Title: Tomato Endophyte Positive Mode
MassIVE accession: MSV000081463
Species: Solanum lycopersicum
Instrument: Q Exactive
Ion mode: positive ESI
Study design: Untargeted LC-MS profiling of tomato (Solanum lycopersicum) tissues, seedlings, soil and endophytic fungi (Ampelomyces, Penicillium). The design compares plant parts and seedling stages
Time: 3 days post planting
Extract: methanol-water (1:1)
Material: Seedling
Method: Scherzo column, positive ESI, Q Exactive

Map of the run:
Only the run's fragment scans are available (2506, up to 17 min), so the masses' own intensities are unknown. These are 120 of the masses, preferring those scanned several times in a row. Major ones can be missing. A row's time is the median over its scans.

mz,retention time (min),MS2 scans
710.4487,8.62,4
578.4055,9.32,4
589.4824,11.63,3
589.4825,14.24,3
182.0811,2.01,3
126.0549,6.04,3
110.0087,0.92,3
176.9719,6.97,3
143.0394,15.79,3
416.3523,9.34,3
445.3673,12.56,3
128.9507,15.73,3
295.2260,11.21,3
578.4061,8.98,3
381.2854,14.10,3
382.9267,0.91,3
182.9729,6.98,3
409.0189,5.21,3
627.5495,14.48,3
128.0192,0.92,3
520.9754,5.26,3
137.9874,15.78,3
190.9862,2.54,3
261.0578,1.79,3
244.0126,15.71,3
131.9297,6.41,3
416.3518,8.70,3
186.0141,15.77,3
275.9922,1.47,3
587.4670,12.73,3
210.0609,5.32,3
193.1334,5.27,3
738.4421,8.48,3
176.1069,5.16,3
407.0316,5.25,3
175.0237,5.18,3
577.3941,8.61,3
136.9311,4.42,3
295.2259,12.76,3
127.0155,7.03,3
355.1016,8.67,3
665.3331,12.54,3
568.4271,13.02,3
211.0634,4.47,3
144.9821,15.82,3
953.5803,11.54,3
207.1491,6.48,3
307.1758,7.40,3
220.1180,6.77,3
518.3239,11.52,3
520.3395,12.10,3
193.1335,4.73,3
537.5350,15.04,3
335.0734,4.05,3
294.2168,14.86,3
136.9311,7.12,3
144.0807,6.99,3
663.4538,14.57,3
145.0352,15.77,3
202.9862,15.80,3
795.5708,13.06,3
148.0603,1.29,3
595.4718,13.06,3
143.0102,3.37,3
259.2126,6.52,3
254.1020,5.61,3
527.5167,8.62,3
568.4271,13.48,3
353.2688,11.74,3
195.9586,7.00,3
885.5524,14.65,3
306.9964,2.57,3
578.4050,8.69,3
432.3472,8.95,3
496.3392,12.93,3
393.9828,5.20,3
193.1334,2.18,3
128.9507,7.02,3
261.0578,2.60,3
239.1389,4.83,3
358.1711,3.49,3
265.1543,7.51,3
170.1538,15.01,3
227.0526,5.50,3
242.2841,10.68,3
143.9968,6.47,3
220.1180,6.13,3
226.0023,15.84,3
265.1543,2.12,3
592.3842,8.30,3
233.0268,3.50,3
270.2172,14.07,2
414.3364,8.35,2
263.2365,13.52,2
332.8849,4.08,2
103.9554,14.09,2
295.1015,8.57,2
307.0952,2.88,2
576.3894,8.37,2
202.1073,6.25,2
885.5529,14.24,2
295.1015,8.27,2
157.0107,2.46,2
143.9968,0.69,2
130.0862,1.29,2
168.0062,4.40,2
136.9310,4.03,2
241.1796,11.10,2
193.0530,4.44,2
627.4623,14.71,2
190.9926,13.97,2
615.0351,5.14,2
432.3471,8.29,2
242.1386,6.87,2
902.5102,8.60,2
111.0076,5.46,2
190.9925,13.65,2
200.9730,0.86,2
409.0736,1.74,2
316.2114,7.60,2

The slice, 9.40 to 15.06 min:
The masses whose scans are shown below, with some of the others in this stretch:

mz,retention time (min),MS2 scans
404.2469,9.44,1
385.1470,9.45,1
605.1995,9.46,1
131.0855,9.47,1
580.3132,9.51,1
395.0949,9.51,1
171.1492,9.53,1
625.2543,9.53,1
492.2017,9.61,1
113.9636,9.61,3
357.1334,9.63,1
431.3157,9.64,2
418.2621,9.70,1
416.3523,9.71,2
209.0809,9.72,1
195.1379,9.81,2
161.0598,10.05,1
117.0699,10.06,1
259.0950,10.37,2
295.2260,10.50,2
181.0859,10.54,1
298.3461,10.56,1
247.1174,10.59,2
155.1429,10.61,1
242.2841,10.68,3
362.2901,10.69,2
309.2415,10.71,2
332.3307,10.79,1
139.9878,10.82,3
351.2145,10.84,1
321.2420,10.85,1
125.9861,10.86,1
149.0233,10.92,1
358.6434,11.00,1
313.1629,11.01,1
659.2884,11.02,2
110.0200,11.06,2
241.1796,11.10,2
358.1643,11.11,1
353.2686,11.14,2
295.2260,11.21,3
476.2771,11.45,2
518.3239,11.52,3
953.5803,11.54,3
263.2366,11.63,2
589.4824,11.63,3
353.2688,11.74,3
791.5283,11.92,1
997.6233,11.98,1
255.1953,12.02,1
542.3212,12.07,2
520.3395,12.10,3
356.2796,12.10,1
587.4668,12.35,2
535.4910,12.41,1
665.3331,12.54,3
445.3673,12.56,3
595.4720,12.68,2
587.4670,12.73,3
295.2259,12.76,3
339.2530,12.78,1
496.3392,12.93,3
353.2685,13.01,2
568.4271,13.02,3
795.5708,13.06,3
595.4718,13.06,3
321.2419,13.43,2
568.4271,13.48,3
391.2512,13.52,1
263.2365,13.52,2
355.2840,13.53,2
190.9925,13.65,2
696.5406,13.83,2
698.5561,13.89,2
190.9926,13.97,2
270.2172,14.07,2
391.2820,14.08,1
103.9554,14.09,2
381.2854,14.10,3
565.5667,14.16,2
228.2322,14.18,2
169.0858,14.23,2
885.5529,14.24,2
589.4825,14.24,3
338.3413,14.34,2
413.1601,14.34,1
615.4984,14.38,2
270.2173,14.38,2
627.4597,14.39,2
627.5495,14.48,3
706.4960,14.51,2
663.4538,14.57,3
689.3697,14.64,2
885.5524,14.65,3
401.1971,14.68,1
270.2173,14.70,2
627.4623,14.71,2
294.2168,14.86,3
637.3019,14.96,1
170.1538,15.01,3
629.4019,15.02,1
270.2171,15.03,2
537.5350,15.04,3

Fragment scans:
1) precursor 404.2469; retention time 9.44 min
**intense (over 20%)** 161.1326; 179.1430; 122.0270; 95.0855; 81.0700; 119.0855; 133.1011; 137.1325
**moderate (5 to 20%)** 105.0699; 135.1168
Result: Likely formula C20H37NO5S ([M+H]+, ion C20H38NO5S+).
Assigned peaks: 179.1430 C12H19O+; 161.1326 C12H17+; 137.1325 C10H17+; 135.1168 C10H15+; 133.1011 C10H13+; 122.0270 C3H8NO2S+; 119.0855 C9H11+; 105.0699 C8H9+; 95.0855 C7H11+; 81.0700 C6H9+

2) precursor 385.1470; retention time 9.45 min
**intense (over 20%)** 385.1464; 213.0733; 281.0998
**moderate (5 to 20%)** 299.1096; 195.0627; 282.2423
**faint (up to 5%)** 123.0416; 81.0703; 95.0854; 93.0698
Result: [M+Na]+ of C16H26O9, probably CC(O)CC(=O)OC(C)CC(=O)OC(C)CC(=O)OC(C)CC(=O)O.
Ranked candidates for C16H26O9 [M+Na]+: CC(O)CC(=O)OC(C)CC(=O)OC(C)CC(=O)OC(C)CC(=O)O 0.74; other 0.26
Assigned peaks: 385.1464 C16H26NaO9+ (precursor); 299.1096 C12H20NaO7+ (loss of C4H6O2); 281.0998 C12H18NaO6+; 213.0733 C8H14NaO5+; 195.0627 C8H12NaO4+; 123.0416 C5H8NaO2+; 95.0854 C7H11+; 93.0698 C7H9+; 81.0703 C6H9+

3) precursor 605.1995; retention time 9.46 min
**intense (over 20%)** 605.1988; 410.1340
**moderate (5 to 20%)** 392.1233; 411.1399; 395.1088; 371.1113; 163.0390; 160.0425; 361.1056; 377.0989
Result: Likely formula C31H34O11 ([M+Na]+, ion C31H34NaO11+).
Ranked candidates for C31H34O11 [M+Na]+: COc1cc(C(=O)C(CO)Oc2c(OC)cc(C3Oc4c(OC)cc(C=CCO)cc4C3CO)cc2OC)ccc1O (in silico) 0.18; other 0.82
Assigned peaks: 605.1988 C31H34NaO11+ (precursor); 410.1340 C21H23NaO7+•; 395.1088 C20H20NaO7+; 392.1233 C21H21NaO6+•; 377.0989 C20H18NaO6+; 163.0390 C9H7O3+

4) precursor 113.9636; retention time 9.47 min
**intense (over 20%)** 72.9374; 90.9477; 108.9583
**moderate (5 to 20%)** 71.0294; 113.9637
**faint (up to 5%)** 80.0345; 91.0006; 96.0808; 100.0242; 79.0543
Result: Likely iron adduct ion: FeC2H4NO+.

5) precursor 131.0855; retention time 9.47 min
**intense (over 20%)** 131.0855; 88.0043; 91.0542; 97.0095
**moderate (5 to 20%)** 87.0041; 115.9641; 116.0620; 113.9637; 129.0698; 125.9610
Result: Ion formula probably C10H11+.

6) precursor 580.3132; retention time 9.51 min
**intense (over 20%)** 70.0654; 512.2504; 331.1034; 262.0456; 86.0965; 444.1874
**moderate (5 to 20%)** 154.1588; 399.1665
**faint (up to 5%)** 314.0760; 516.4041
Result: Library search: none. No confident formula. Precursor loses C5H8 to 512.2504. Small ions: 154.1588 C10H20N+, 86.0965 C5H12N+, 70.0654 C4H8N+.

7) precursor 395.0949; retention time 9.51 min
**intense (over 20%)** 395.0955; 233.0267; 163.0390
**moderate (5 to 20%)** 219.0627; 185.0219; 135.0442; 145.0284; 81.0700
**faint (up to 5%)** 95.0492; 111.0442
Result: Likely formula C16H20O10 ([M+Na]+, ion C16H20NaO10+). This scan alone may not settle the call.
Assigned peaks: 395.0955 C16H20NaO10+ (precursor); 233.0267 C6H10NaO8+; 219.0627 C10H12NaO4+; 163.0390 C9H7O3+; 145.0284 C9H5O2+; 135.0442 C8H7O2+; 111.0442 C6H7O2+; 95.0492 C6H7O+; 81.0700 C6H9+

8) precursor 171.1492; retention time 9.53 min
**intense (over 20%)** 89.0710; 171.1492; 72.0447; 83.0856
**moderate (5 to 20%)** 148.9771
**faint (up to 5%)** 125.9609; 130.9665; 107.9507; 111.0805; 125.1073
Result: [M+H]+ of C9H18N2O; best candidate, uncertain: 3-Cyclohexyl-1,1-dimethylurea, CN(C)C(=O)NC1CCCCC1.
Ranked candidates for C9H18N2O [M+H]+: 3-Cyclohexyl-1,1-dimethylurea, CN(C)C(=O)NC1CCCCC1 0.54; other 0.46
Assigned peaks: 171.1492 C9H19N2O+ (precursor); 89.0710 C3H9N2O+ (loss of C6H10); 83.0856 C6H11+ (loss of C3H8N2O); 72.0447 C3H6NO+ (loss of C6H13N)

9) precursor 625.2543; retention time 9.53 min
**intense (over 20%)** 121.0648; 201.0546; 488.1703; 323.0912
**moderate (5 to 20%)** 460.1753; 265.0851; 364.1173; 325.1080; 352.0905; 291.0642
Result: [M+H]+ of C36H36N2O8; a weak lead is Cannabisin D, COc1cc(C2c3cc(O)c(OC)cc3C=C(C(=O)NCCc3ccc(O)cc3)C2C(=O)NCCc2ccc(O)cc2)ccc1O or something close to it.
Ranked candidates for C36H36N2O8 [M+H]+: Cannabisin D, COc1cc(C2c3cc(O)c(OC)cc3C=C(C(=O)NCCc3ccc(O)cc3)C2C(=O)NCCc2ccc(O)cc2)ccc1O 0.32; COc1cc(C2c3cc(O)c(OC)cc3C(=CC(=O)NCCc3ccc(O)cc3)C2C(=O)NCCc2ccc(O)cc2)ccc1O 0.08; Grossamide or its isomer, COc1cc(C2Oc3c(OC)cc(C=CC(=O)NCCc4ccc(O)cc4)cc3C2C(=O)NCCc2ccc(O)cc2)ccc1O 0.06; Heliotropamide, COc1cc(C=C2C(=O)N(CCc3ccc(O)cc3)C(c3ccc(O)c(OC)c3)C2C(=O)NCCc2ccc(O)cc2)ccc1O 0.03; COc1cc(C=C(C(=O)NCCc2ccc(O)cc2)C(=Cc2ccc(O)c(OC)c2)C(=O)NCCc2ccc(O)cc2)ccc1O 0.03; other 0.48
Assigned peaks: 488.1703 C28H26NO7+; 460.1753 C27H26NO6+; 364.1173 C21H18NO5+; 352.0905 C15H16N2O8+•; 325.1080 C19H17O5+; 323.0912 C19H15O5+; 291.0642 C18H11O4+; 265.0851 C17H13O3+; 201.0546 C12H9O3+; 121.0648 C8H9O+

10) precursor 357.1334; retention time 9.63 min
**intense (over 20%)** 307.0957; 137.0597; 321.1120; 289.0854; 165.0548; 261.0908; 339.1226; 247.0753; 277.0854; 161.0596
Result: Composition C20H21O6+; not identified further.
Assigned peaks: 339.1226 C20H19O5+ (loss of H2O); 321.1120 C20H17O4+ (loss of 2 H2O); 307.0957 C19H15O4+; 289.0854 C19H13O3+; 277.0854 C18H13O3+; 261.0908 C18H13O2+; 247.0753 C17H11O2+; 165.0548 C9H9O3+; 161.0596 C10H9O2+; 137.0597 C8H9O2+

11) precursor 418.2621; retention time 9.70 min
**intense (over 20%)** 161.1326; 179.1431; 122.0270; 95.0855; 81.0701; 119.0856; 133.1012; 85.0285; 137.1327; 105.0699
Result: Likely formula C21H39NO5S ([M+H]+, ion C21H40NO5S+).
Assigned peaks: 179.1431 C12H19O+; 161.1326 C12H17+; 137.1327 C10H17+; 133.1012 C10H13+; 122.0270 C3H8NO2S+; 119.0856 C9H11+; 105.0699 C8H9+; 95.0855 C7H11+; 85.0285 C4H5O2+; 81.0701 C6H9+

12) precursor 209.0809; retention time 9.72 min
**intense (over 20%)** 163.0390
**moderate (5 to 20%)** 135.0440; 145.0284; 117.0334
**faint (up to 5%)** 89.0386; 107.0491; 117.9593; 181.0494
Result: Ethyl caffeate, C11H12O4, [M+H]+, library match (level 2). SMILES CCOC(=O)C=Cc1ccc(O)c(O)c1.
Assigned peaks: 181.0494 C9H9O4+ (loss of C2H4); 163.0390 C9H7O3+ caffeoyl acylium; 145.0284 C9H5O2+; 135.0440 C8H7O2+ (piece *C=Cc1ccc(O)c(O)c1); 117.0334 C8H5O+ (loss of C3H8O3); 107.0491 C7H7O+; 89.0386 C7H5+

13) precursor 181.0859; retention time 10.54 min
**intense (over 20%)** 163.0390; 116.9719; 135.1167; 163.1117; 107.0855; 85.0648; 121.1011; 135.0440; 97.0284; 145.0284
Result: Composition C10H13O3+; not identified further.

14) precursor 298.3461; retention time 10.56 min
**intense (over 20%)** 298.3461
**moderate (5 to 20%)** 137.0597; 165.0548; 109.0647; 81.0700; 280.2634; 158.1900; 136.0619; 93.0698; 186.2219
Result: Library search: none. No confident formula. Small ions: 158.1900 C10H24N+, 93.0698 C7H9+, 81.0700 C6H9+.

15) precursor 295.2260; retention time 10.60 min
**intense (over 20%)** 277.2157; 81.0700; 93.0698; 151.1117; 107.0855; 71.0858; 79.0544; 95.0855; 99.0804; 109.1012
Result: Tentatively the lipid FA 18:3;O (C18H30O3, [M+H]+).
Assigned peaks: 277.2157 C18H29O2+ (loss of H2O); 151.1117 C10H15O+; 109.1012 C8H13+; 107.0855 C8H11+; 99.0804 C6H11O+; 95.0855 C7H11+; 93.0698 C7H9+; 81.0700 C6H9+; 79.0544 C6H7+; 71.0858 C5H11+

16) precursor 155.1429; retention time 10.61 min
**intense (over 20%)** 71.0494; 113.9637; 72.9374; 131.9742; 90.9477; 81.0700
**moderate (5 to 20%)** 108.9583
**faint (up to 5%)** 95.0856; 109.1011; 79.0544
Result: Likely formula C10H18O ([M+H]+, ion C10H19O+). Some main peaks are unassigned, so the spectrum may be mixed.

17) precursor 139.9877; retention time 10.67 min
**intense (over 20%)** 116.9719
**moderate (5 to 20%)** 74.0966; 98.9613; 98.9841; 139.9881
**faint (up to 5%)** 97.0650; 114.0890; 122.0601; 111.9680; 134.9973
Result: Likely inorganic or metal-containing ion.

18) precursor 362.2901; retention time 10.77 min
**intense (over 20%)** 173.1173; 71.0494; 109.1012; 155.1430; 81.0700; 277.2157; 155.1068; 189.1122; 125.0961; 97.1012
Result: Tentatively the lipid FA 19:1;O3 (C19H36O5, [M+NH4]+).
Assigned peaks: 277.2157 C18H29O2+; 189.1122 C9H17O4+; 173.1173 C9H17O3+; 155.1430 C10H19O+; 155.1068 C9H15O2+; 125.0961 C8H13O+; 109.1012 C8H13+; 97.1012 C7H13+; 81.0700 C6H9+; 71.0494 C4H7O+

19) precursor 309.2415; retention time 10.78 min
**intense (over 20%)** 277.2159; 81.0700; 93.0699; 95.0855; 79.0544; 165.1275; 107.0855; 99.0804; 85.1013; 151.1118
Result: Likely the lipid FA 18:3;O methyl ester (C19H32O3, [M+H]+).
Assigned peaks: 277.2159 C18H29O2+ (loss of CH4O); 165.1275 C11H17O+; 151.1118 C10H15O+; 107.0855 C8H11+; 99.0804 C6H11O+; 95.0855 C7H11+; 93.0699 C7H9+; 85.1013 C6H13+; 81.0700 C6H9+; 79.0544 C6H7+

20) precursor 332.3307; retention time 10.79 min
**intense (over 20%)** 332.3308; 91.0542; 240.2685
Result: Benzyl-dimethyl-tetradecylammonium, CCCCCCCCCCCCCC[N+](C)(C)Cc1ccccc1 or a close isomer (C23H42N, [M]+).
Assigned peaks: 332.3308 C23H42N+ (precursor); 240.2685 C16H34N+ (loss of C7H8); 91.0542 C7H7+

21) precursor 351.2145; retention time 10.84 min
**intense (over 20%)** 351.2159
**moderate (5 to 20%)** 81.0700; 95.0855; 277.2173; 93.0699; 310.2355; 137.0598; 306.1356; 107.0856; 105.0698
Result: Composition C20H31O5+; not identified further. This scan alone may not settle the call.
Assigned peaks: 351.2159 C20H31O5+ (precursor); 277.2173 C18H29O2+ (loss of C2H2O3); 137.0598 C8H9O2+; 107.0856 C8H11+; 105.0698 C8H9+; 95.0855 C7H11+; 93.0699 C7H9+; 81.0700 C6H9+

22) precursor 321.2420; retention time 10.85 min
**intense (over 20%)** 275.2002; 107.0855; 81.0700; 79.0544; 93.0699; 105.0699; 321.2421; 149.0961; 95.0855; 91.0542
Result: Tentatively the lipid FA 18:4;O ethyl ester (C20H32O3, [M+H]+).
Assigned peaks: 321.2421 C20H33O3+ (precursor); 275.2002 C18H27O2+ (loss of C2H6O); 149.0961 C10H13O+; 107.0855 C8H11+; 105.0699 C8H9+; 95.0855 C7H11+; 93.0699 C7H9+; 91.0542 C7H7+; 81.0700 C6H9+; 79.0544 C6H7+

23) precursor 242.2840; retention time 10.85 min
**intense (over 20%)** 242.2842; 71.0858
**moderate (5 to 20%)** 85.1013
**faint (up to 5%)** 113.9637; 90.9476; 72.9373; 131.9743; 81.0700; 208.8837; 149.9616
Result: Composition C16H36N+; not identified further. Likely class: Organonitrogen compounds. This scan alone may not settle the call.
Assigned peaks: 242.2842 C16H36N+ (precursor); 85.1013 C6H13+; 71.0858 C5H11+

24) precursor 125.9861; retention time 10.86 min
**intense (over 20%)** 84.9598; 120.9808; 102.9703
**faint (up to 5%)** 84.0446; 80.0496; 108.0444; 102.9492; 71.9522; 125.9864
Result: Likely calcium adduct ion: CaC3H4NO2+.

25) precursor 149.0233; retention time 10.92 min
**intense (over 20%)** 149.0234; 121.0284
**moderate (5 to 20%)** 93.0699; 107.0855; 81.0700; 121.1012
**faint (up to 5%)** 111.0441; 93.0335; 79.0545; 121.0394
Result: Composition C8H5O3+; not identified further.

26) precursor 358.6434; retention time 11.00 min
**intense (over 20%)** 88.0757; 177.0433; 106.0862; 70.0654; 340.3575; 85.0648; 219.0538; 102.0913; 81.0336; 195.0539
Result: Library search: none. No confident formula. Small ions: 106.0862 C4H12NO2+, 102.0913 C5H12NO+, 88.0757 C4H10NO+, 85.0648 C5H9O+, 81.0336 C5H5O+, 70.0654 C4H8N+.

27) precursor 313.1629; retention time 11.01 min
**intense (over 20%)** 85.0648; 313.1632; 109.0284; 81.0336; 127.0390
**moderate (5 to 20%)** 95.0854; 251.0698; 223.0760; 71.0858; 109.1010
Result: Ion formula probably C16H25O6+.
Assigned peaks: 313.1632 C16H25O6+ (precursor); 127.0390 C6H7O3+; 109.1010 C8H13+; 109.0284 C6H5O2+; 95.0854 C7H11+; 85.0648 C5H9O+; 81.0336 C5H5O+; 71.0858 C5H11+

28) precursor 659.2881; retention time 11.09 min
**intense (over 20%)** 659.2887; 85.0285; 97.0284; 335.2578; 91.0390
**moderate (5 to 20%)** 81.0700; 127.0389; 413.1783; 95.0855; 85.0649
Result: Likely formula C29H48O15 ([M+Na]+, ion C29H48NaO15+). This scan alone may not settle the call.
Assigned peaks: 659.2887 C29H48NaO15+ (precursor); 413.1783 C18H30NaO9+; 335.2578 C21H35O3+; 127.0389 C6H7O3+; 97.0284 C5H5O2+; 95.0855 C7H11+; 91.0390 C3H7O3+; 85.0649 C5H9O+; 85.0285 C4H5O2+; 81.0700 C6H9+

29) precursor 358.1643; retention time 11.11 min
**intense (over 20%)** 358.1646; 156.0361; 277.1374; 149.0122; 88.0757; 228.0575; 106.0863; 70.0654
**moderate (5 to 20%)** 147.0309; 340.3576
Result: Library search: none. No confident formula. Small ions: 106.0863 C4H12NO2+, 88.0757 C4H10NO+, 70.0654 C4H8N+.

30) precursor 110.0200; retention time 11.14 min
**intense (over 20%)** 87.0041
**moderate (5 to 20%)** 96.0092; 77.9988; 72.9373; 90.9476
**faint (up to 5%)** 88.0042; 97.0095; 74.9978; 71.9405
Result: Likely inorganic or metal-containing ion. This scan alone may not settle the call.

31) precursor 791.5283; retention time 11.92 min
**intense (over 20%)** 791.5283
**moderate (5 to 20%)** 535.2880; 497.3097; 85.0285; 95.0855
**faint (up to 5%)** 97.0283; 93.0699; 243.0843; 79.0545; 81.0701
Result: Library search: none. No confident formula. Small ions: 97.0283 C5H5O2+, 95.0855 C7H11+, 93.0699 C7H9+, 85.0285 C4H5O2+, 81.0701 C6H9+, 79.0545 C6H7+.

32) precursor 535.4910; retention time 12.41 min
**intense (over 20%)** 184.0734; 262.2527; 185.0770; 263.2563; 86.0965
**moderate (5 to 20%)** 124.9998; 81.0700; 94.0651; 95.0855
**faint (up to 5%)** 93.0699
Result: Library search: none. No confident formula. Small ions: 95.0855 C7H11+, 94.0651 C6H8N+, 86.0965 C5H12N+, 81.0700 C6H9+.

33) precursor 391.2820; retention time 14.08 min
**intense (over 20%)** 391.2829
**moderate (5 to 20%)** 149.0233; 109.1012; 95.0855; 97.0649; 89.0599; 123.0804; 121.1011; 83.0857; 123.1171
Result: Ion formula probably C22H40NaO4+.
Ranked candidates for C22H40O4 [M+Na]+: CCCCCC1OC1CC1OC1CCCCCCCCCC(=O)OCC 0.19; other 0.81
Assigned peaks: 391.2829 C22H40NaO4+ (precursor); 123.1171 C9H15+; 123.0804 C8H11O+; 121.1011 C9H13+; 109.1012 C8H13+; 97.0649 C6H9O+; 95.0855 C7H11+; 83.0857 C6H11+

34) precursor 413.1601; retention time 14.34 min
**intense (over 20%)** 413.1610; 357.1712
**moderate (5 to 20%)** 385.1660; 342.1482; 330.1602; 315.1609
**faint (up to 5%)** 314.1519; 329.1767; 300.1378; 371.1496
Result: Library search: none. Candidate ion formulas, none certain: C24H21N4O3+ 0.31. Precursor loses CO to 385.1660.

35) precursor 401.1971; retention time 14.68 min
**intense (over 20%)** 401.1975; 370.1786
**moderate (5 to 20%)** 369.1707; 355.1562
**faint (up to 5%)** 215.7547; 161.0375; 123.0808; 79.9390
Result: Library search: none. Candidate ion formulas, none certain: C24H25N4O2+ 0.69. Top candidate: [M+H]+ of C24H24N4O2. Assuming C24H25N4O2+: assigned ions: 369.1707 C23H21N4O+, 355.1562 C22H19N4O+, 123.0808 C8H11O+. Precursor loses CH4O to 369.1707, C2H6O to 355.1562.

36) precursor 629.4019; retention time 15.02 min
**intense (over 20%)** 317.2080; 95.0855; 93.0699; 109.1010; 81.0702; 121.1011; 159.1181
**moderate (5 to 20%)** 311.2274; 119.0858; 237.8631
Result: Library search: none. No confident formula. Small ions: 121.1011 C9H13+, 119.0858 C9H11+, 109.1010 C8H13+, 95.0855 C7H11+, 93.0699 C7H9+, 81.0702 C6H9+.

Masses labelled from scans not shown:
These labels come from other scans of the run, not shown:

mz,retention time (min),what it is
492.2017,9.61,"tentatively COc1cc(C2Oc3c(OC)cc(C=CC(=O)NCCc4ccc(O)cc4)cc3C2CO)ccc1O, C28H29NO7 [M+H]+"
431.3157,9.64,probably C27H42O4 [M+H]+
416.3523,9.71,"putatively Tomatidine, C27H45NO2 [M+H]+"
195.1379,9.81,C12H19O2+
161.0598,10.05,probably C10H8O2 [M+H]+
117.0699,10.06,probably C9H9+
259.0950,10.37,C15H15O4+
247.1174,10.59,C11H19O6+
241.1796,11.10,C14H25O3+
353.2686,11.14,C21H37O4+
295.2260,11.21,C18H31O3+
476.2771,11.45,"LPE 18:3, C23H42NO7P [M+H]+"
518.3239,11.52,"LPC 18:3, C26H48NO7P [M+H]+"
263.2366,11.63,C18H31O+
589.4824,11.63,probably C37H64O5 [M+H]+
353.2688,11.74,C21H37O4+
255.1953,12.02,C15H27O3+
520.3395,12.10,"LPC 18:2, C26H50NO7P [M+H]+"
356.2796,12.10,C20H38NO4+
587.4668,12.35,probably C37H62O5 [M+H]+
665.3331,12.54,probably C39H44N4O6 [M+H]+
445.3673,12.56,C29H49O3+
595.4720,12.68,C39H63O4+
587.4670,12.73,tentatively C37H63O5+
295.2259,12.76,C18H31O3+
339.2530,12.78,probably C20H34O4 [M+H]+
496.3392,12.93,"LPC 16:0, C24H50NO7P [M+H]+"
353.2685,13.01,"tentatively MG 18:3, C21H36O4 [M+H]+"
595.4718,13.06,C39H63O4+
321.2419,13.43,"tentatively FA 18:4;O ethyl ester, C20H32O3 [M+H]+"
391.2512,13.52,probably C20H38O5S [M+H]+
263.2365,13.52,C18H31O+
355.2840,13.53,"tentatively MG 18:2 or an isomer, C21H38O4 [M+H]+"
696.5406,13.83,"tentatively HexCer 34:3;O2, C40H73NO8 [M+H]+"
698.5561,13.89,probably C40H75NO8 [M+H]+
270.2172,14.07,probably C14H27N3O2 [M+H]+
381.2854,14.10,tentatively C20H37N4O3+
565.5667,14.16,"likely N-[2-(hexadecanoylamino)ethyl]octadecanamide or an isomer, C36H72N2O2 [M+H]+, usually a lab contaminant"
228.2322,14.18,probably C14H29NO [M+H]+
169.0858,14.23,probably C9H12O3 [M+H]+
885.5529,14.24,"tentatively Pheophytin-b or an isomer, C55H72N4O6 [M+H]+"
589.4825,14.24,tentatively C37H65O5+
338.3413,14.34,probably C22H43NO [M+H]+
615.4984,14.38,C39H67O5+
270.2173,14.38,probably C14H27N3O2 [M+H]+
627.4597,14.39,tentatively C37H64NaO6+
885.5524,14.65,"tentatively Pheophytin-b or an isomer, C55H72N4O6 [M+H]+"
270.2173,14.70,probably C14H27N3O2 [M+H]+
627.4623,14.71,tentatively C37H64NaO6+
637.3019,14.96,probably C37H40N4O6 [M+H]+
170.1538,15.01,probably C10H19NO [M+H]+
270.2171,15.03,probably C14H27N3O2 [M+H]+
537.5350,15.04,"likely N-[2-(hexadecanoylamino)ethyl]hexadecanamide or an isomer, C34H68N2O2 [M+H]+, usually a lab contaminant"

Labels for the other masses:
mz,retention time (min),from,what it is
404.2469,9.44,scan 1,probably C20H37NO5S [M+H]+
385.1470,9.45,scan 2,"likely CC(O)CC(=O)OC(C)CC(=O)OC(C)CC(=O)OC(C)CC(=O)O, C16H26O9 [M+Na]+"
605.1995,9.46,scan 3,probably C31H34O11 [M+Na]+
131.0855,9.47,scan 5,tentatively C10H11+
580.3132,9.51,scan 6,not assigned
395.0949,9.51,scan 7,probably C16H20O10 [M+Na]+
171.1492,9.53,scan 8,"tentatively 3-Cyclohexyl-1,1-dimethylurea, C9H18N2O [M+H]+"
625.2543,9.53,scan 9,"tentatively Cannabisin D or an isomer, C36H36N2O8 [M+H]+"
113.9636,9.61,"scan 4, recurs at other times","probably an iron adduct ion (perhaps background, or a peak's tail)"
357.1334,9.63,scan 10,C20H21O6+
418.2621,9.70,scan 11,probably C21H39NO5S [M+H]+
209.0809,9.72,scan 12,"putatively Ethyl caffeate, C11H12O4 [M+H]+"
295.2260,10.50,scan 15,"tentatively FA 18:3;O, C18H30O3 [M+H]+"
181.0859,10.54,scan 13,probably C10H13O3+
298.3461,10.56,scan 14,not assigned
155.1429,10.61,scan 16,probably C10H18O [M+H]+ (the spectrum may be mixed)
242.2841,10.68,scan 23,probably C16H36N+
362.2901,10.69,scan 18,"tentatively FA 19:1;O3, C19H36O5 [M+NH4]+"
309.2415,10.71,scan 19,"likely FA 18:3;O methyl ester, C19H32O3 [M+H]+"
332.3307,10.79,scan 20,"Benzyl-dimethyl-tetradecylammonium or an isomer, C23H42N [M]+, usually a lab contaminant"
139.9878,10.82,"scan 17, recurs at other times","probably an inorganic or metal-containing ion (perhaps background, or a peak's tail)"
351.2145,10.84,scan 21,probably C20H31O5+
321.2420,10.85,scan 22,"tentatively FA 18:4;O ethyl ester, C20H32O3 [M+H]+"
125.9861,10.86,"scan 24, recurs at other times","probably a calcium adduct ion (perhaps background, or a peak's tail)"
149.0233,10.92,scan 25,probably C8H5O3+
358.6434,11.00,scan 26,not assigned
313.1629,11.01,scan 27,tentatively C16H25O6+
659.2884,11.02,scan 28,probably C29H48O15 [M+Na]+
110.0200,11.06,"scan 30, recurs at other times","probably an inorganic or metal-containing ion (perhaps background, or a peak's tail)"
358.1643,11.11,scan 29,not assigned
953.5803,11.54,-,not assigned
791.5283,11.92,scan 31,not assigned
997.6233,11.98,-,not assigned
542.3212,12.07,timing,probably [M+Na]+ of the molecule that gives 520.3395 (LPC 18:2)
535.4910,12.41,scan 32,not assigned
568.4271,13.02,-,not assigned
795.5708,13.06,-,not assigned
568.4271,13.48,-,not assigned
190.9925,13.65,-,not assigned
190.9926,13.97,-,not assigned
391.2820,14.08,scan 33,tentatively C22H40NaO4+
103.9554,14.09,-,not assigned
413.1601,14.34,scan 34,not assigned
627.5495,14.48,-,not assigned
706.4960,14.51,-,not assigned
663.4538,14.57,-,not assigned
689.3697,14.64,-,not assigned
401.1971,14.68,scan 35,not assigned
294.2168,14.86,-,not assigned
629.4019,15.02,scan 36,not assigned

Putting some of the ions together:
- At 12.10 min, 2 masses probably come from one molecule, LPC 18:2 (C26H50NO7P): 520.3395 [M+H]+ and 542.3212 [M+Na]+.